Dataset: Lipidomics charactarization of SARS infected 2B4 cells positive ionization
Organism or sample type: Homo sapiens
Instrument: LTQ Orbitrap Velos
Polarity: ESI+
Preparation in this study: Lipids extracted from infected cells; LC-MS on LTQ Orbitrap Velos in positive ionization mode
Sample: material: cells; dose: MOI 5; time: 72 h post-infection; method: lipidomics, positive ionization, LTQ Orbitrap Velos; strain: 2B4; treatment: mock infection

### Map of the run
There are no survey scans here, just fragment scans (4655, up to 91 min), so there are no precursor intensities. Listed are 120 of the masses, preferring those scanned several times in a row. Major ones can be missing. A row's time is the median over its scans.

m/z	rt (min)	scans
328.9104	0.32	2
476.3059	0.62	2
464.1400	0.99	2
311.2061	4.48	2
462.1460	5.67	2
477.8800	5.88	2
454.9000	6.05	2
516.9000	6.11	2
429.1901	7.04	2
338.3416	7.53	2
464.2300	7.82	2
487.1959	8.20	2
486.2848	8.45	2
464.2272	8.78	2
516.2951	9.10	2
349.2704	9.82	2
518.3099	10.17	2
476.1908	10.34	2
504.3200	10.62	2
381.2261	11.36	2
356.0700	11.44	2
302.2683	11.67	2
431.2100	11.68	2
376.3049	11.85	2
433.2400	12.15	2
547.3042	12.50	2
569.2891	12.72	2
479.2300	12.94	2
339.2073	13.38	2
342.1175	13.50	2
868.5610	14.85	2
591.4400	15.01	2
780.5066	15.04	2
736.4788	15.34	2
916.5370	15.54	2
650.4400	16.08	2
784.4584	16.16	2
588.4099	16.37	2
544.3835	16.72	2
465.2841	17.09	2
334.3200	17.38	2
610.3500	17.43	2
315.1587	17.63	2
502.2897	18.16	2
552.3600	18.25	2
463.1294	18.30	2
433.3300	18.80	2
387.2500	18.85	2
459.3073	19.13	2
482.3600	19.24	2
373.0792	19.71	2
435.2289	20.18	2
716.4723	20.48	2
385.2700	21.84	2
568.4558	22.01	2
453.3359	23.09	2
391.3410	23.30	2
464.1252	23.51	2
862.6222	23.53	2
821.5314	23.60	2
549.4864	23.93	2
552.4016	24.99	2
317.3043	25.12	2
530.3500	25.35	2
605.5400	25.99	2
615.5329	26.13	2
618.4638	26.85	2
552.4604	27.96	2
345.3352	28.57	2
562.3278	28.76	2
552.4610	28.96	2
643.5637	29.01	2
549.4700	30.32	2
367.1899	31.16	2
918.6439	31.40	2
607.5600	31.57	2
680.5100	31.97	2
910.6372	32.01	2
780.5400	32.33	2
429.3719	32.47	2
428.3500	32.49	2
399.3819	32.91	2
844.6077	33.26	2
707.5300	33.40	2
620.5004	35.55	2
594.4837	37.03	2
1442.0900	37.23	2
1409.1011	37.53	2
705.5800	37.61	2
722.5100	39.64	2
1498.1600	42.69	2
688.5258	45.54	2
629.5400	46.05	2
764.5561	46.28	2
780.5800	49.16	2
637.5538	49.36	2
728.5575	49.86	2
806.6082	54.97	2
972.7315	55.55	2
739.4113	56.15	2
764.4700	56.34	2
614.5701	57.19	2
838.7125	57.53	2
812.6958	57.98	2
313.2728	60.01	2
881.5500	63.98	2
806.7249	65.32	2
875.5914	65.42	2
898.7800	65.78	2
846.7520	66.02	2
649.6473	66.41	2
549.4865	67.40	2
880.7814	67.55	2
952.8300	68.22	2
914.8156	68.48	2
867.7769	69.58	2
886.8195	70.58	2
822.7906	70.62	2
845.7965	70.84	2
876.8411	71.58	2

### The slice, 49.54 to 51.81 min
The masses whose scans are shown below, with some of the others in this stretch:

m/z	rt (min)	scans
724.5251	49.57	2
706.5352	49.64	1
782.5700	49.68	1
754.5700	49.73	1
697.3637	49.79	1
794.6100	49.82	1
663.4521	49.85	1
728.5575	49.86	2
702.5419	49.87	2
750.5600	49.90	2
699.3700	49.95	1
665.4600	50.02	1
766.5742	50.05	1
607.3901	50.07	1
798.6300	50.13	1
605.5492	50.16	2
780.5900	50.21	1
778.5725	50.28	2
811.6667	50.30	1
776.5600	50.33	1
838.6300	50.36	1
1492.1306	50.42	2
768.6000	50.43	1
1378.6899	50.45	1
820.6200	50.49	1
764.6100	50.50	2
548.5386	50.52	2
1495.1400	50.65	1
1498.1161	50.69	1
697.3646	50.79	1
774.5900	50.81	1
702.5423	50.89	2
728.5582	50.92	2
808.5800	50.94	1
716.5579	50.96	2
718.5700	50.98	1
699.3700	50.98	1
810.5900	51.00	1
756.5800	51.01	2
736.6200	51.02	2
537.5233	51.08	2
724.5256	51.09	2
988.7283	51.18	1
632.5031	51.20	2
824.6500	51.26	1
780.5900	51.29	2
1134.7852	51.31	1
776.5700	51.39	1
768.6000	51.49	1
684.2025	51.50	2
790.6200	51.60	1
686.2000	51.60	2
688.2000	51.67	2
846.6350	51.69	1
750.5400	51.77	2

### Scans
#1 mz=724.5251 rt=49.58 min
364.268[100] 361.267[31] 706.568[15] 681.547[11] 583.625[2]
Ion formula probably C41H75NO7P+.

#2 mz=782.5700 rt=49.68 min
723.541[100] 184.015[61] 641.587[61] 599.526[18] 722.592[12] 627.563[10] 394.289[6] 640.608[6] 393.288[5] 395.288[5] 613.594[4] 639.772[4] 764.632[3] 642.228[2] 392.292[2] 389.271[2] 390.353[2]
Ion formula probably C42H82NNaO8P+. A better scan would help confirm this.

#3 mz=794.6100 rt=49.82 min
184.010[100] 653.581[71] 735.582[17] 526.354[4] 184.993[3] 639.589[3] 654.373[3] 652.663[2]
Ion formula probably C46H85NO7P+. Much of the strong signal is not assigned to this ion.

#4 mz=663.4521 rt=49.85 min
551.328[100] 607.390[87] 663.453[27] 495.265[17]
[M+H]+ of C42H63O4P; best candidate, uncertain: Tris(2,4-di-tert-butylphenyl)phosphate, CC(C)(C)c1ccc(OP(=O)(Oc2ccc(C(C)(C)C)cc2C(C)(C)C)Oc2ccc(C(C)(C)C)cc2C(C)(C)C)c(C(C)(C)C)c1.
Ranked candidates for C42H63O4P [M+H]+: Tris(2,4-di-tert-butylphenyl)phosphate, CC(C)(C)c1ccc(OP(=O)(Oc2ccc(C(C)(C)C)cc2C(C)(C)C)Oc2ccc(C(C)(C)C)cc2C(C)(C)C)c(C(C)(C)C)c1, p=50%; none of these, p=50%
Fragment ions: 663.453 C42H64O4P+ precursor; 607.390 C38H56O4P+ loss of C4H8; 551.328 C34H48O4P+ loss of C8H16; 495.265 C30H40O4P+ loss of C12H24

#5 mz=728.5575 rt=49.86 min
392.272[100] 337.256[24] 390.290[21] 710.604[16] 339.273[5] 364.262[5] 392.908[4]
C41H79NO7P+; most likely C41H78NO7P as [M+H]+. No structure assigned. A better scan would help confirm this.

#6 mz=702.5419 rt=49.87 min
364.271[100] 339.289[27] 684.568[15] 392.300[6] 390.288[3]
Ion formula probably C39H77NO7P+.

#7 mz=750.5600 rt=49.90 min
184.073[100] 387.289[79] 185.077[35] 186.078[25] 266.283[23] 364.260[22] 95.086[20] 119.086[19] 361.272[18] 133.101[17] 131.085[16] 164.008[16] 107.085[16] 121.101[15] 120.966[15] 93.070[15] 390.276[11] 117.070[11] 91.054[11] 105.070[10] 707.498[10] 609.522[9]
Low-mass fragments fit 133.101 C10H13+, 131.085 C10H11+, 121.101 C9H13+, 119.086 C9H11+, 117.070 C9H9+, 107.085 C8H11+, 105.070 C8H9+, 95.086 C7H11+, 93.070 C7H9+, 91.054 C7H7+.

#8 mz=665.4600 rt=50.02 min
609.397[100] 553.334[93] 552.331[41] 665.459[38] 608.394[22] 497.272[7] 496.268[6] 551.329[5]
Losses from the precursor: C4H8 to 609.397. Ranked ion formulas (unconfirmed): C38H65O9+ 0.57. The first would be C38H64O9 as [M+H]+. Under C38H65O9+: assigned product ions: 609.397 C34H57O9+, 553.334 C30H49O9+, 497.272 C26H41O9+.

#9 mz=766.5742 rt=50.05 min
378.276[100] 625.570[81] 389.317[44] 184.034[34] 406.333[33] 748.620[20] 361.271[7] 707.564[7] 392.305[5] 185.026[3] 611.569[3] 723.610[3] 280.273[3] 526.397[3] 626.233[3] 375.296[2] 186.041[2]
Ion formula probably C44H81NO7P+. A better scan would help confirm this.
Fragment ions: 625.570 C39H78O3P+ loss of C5H3NO4; 406.333 C25H44NO3+; 389.317 C22H46O3P+; 378.276 C19H41NO4P+

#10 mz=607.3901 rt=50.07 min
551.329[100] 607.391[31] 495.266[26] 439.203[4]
Ion formula probably C38H56O4P+.
Ranked candidates for C38H55O4P [M+H]+: (2-tert-butylphenyl) bis(2,4-ditert-butylphenyl) phosphate, CC(C)(C)c1ccc(OP(=O)(Oc2ccccc2C(C)(C)C)Oc2ccc(C(C)(C)C)cc2C(C)(C)C)c(C(C)(C)C)c1, p=35%; none of these, p=65%
Fragment ions: 607.391 C38H56O4P+ precursor; 551.329 C34H48O4P+ loss of C4H8; 495.266 C30H40O4P+ loss of C8H16; 439.203 C26H32O4P+ loss of C12H24

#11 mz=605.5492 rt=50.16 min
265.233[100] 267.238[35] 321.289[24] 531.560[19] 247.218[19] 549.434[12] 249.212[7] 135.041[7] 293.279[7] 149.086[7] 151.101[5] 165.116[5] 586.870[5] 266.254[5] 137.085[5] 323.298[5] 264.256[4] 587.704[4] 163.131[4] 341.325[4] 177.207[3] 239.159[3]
Composition C39H73O4+; not identified further. A better scan would help confirm this. Much of the strong signal is not assigned to this ion.

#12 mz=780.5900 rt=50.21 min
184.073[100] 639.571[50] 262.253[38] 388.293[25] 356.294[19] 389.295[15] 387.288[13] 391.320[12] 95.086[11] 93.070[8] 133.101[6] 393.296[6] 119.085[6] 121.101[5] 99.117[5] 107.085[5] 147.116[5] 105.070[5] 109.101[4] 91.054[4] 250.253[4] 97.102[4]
Ion formula probably C45H83NO7P+.
Fragment ions: 639.571 C43H75O3+ loss of C2H8NO4P; 391.320 C25H43O3+; 387.288 C25H39O3+; 356.294 C24H38NO+; 262.253 C18H32N+; 184.073 C5H15NO4P+; 147.116 C11H15+; 133.101 C10H13+; 121.101 C9H13+; 119.085 C9H11+; 109.101 C8H13+; 107.085 C8H11+; 105.070 C8H9+; 99.117 C7H15+; 95.086 C7H11+; 93.070 C7H9+; 91.054 C7H7+

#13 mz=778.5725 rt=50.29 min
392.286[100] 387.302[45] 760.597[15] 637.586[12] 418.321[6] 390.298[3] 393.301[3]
Composition C45H81NO7P+; not identified further. A better scan would help confirm this.

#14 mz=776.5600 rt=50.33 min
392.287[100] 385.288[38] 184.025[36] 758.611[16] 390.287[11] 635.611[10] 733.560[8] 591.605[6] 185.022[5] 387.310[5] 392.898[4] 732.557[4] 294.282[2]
Ion formula probably C45H79NO7P+. A better scan would help confirm this.

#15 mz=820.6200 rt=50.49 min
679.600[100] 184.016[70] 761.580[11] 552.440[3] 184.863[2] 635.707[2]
Ion formula probably C48H87NO7P+. A better scan would help confirm this.

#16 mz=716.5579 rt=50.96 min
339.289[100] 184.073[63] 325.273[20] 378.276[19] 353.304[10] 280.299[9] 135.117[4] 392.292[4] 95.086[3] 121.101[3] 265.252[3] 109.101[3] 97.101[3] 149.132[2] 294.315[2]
Level 3: PC O-32:2 | C40H78NO7P | [M+H]+.
Fragment ions: 378.276 C19H41NO4P+; 353.304 C22H41O3+; 339.289 C21H39O3+; 325.273 C20H37O3+; 280.299 C19H38N+; 184.073 C5H15NO4P+; 135.117 C10H15+

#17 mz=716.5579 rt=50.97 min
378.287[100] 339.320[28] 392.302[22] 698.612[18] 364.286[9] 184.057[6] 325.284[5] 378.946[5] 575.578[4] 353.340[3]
Ion formula probably C40H79NO7P+. A better scan would help confirm this.
Fragment ions: 575.578 C39H75O2+ loss of CH4NO5P; 364.286 C22H38NO3+

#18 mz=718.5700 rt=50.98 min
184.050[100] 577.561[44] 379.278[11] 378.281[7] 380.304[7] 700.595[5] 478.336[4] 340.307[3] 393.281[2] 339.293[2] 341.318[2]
Ion formula probably C40H81NO7P+. A better scan would help confirm this.
Fragment ions: 378.281 C26H36NO+

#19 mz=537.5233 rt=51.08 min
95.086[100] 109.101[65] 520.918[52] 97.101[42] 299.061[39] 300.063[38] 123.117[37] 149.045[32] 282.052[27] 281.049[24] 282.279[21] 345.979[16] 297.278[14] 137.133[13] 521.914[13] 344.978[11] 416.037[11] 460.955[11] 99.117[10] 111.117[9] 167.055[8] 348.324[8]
Low-mass fragments fit 137.133 C10H17+, 123.117 C9H15+, 111.117 C8H15+, 109.101 C8H13+, 99.117 C7H15+, 97.101 C7H13+, 95.086 C7H11+.

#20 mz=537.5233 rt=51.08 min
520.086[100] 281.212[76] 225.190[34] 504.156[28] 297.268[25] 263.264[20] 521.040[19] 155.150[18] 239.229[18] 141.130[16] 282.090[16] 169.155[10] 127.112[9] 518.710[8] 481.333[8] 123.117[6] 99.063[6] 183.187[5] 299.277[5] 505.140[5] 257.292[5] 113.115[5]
Low-mass fragments fit 127.112 C8H15O+, 123.117 C9H15+.

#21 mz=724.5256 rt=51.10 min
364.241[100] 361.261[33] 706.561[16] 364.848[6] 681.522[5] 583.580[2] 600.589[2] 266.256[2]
Composition C41H75NO7P+; not identified further. Class: Glycerophospholipids. A better scan would help confirm this.
Fragment ions: 681.522 C40H74O6P+ loss of HNCO; 361.261 C22H35NO3+•

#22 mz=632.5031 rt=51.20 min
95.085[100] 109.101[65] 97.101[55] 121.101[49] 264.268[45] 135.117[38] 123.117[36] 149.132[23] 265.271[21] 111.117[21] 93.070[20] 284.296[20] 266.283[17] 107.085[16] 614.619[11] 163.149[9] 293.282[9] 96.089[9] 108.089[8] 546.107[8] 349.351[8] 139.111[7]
Ranked ion formulas (unconfirmed): C42H66NO3+ 0.60. Under C42H66NO3+: fragment formulas: 293.282 C20H37O+, 284.296 C18H38NO+, 266.283 C18H36N+, 264.268 C18H34N+, 149.132 C11H17+, 139.111 C9H15O+, 135.117 C10H15+, 123.117 C9H15+, 121.101 C9H13+, 111.117 C8H15+, 109.101 C8H13+, 107.085 C8H11+, 97.101 C7H13+, 95.085 C7H11+, 93.070 C7H9+.

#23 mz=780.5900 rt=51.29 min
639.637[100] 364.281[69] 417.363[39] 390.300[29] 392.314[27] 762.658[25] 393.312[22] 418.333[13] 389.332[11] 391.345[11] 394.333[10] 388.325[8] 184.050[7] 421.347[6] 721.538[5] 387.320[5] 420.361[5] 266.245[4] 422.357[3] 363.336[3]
Ion formula probably C45H83NO7P+. A better scan would help confirm this.

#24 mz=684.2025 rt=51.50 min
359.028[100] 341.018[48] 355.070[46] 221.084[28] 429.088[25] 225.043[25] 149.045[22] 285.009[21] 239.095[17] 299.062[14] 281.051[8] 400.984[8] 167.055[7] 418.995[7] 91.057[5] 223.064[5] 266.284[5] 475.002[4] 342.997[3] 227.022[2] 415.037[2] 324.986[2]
Reads as siloxane background ion.

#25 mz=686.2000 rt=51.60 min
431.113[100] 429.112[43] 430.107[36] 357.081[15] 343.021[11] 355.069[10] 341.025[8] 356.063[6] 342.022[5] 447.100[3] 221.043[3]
Reads as siloxane background ion. A better scan would help confirm this.

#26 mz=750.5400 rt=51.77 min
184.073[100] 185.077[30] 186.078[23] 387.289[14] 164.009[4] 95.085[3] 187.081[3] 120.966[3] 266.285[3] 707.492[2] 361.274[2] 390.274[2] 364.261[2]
Ion formula probably C43H77NO7P+. Class: Glycerophospholipids.
Fragment ions: 387.289 C25H39O3+; 184.073 C5H15NO4P+

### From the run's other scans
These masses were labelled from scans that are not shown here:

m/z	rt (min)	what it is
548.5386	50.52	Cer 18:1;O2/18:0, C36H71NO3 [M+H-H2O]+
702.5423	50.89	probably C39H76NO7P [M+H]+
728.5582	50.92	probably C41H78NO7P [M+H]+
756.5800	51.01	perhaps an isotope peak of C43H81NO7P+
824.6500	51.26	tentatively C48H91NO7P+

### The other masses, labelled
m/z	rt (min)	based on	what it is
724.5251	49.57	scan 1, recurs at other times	tentatively C41H75NO7P+ (perhaps background, or a peak's tail)
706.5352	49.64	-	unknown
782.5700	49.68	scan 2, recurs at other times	tentatively C42H82NNaO8P+ (perhaps background, or a peak's tail)
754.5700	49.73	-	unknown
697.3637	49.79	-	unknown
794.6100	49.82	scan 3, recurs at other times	tentatively C46H85NO7P+ (the spectrum may be mixed) (perhaps background, or a peak's tail)
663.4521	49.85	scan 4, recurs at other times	tentatively Tris(2,4-di-tert-butylphenyl)phosphate, C42H63O4P [M+H]+, usually a lab contaminant (perhaps background, or a peak's tail)
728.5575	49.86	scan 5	probably C41H78NO7P [M+H]+
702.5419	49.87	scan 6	tentatively C39H77NO7P+
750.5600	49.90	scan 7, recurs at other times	unknown (perhaps background, or a peak's tail)
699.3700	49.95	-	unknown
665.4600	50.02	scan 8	unknown
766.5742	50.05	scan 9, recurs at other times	tentatively C44H81NO7P+ (perhaps background, or a peak's tail)
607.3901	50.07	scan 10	tentatively C38H56O4P+
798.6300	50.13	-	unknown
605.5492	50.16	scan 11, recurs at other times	probably C39H73O4+ (the spectrum may be mixed) (perhaps background, or a peak's tail)
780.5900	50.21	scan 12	tentatively C45H83NO7P+
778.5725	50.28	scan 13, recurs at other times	probably C45H81NO7P+ (perhaps background, or a peak's tail)
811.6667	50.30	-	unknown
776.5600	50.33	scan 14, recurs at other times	tentatively C45H79NO7P+ (perhaps background, or a peak's tail)
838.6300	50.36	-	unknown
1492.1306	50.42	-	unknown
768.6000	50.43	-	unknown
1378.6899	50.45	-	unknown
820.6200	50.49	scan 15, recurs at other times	tentatively C48H87NO7P+ (perhaps background, or a peak's tail)
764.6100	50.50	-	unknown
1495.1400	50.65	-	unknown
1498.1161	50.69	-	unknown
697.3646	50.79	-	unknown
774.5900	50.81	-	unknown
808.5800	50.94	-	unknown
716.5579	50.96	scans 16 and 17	PC O-32:2, C40H78NO7P [M+H]+
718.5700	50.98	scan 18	tentatively C40H81NO7P+
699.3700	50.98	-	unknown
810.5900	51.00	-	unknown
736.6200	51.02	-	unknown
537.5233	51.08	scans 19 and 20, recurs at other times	unknown (perhaps background, or a peak's tail)
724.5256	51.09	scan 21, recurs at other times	probably C41H75NO7P+ (perhaps background, or a peak's tail)
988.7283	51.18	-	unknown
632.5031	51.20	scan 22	unknown
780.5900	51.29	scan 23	tentatively C45H83NO7P+
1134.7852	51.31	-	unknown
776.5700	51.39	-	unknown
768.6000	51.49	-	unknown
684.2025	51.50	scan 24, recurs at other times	probably a siloxane background ion (perhaps background, or a peak's tail)
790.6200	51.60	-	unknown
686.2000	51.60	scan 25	probably a siloxane background ion
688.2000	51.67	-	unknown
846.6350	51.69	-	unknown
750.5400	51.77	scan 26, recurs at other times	tentatively C43H77NO7P+ (perhaps background, or a peak's tail)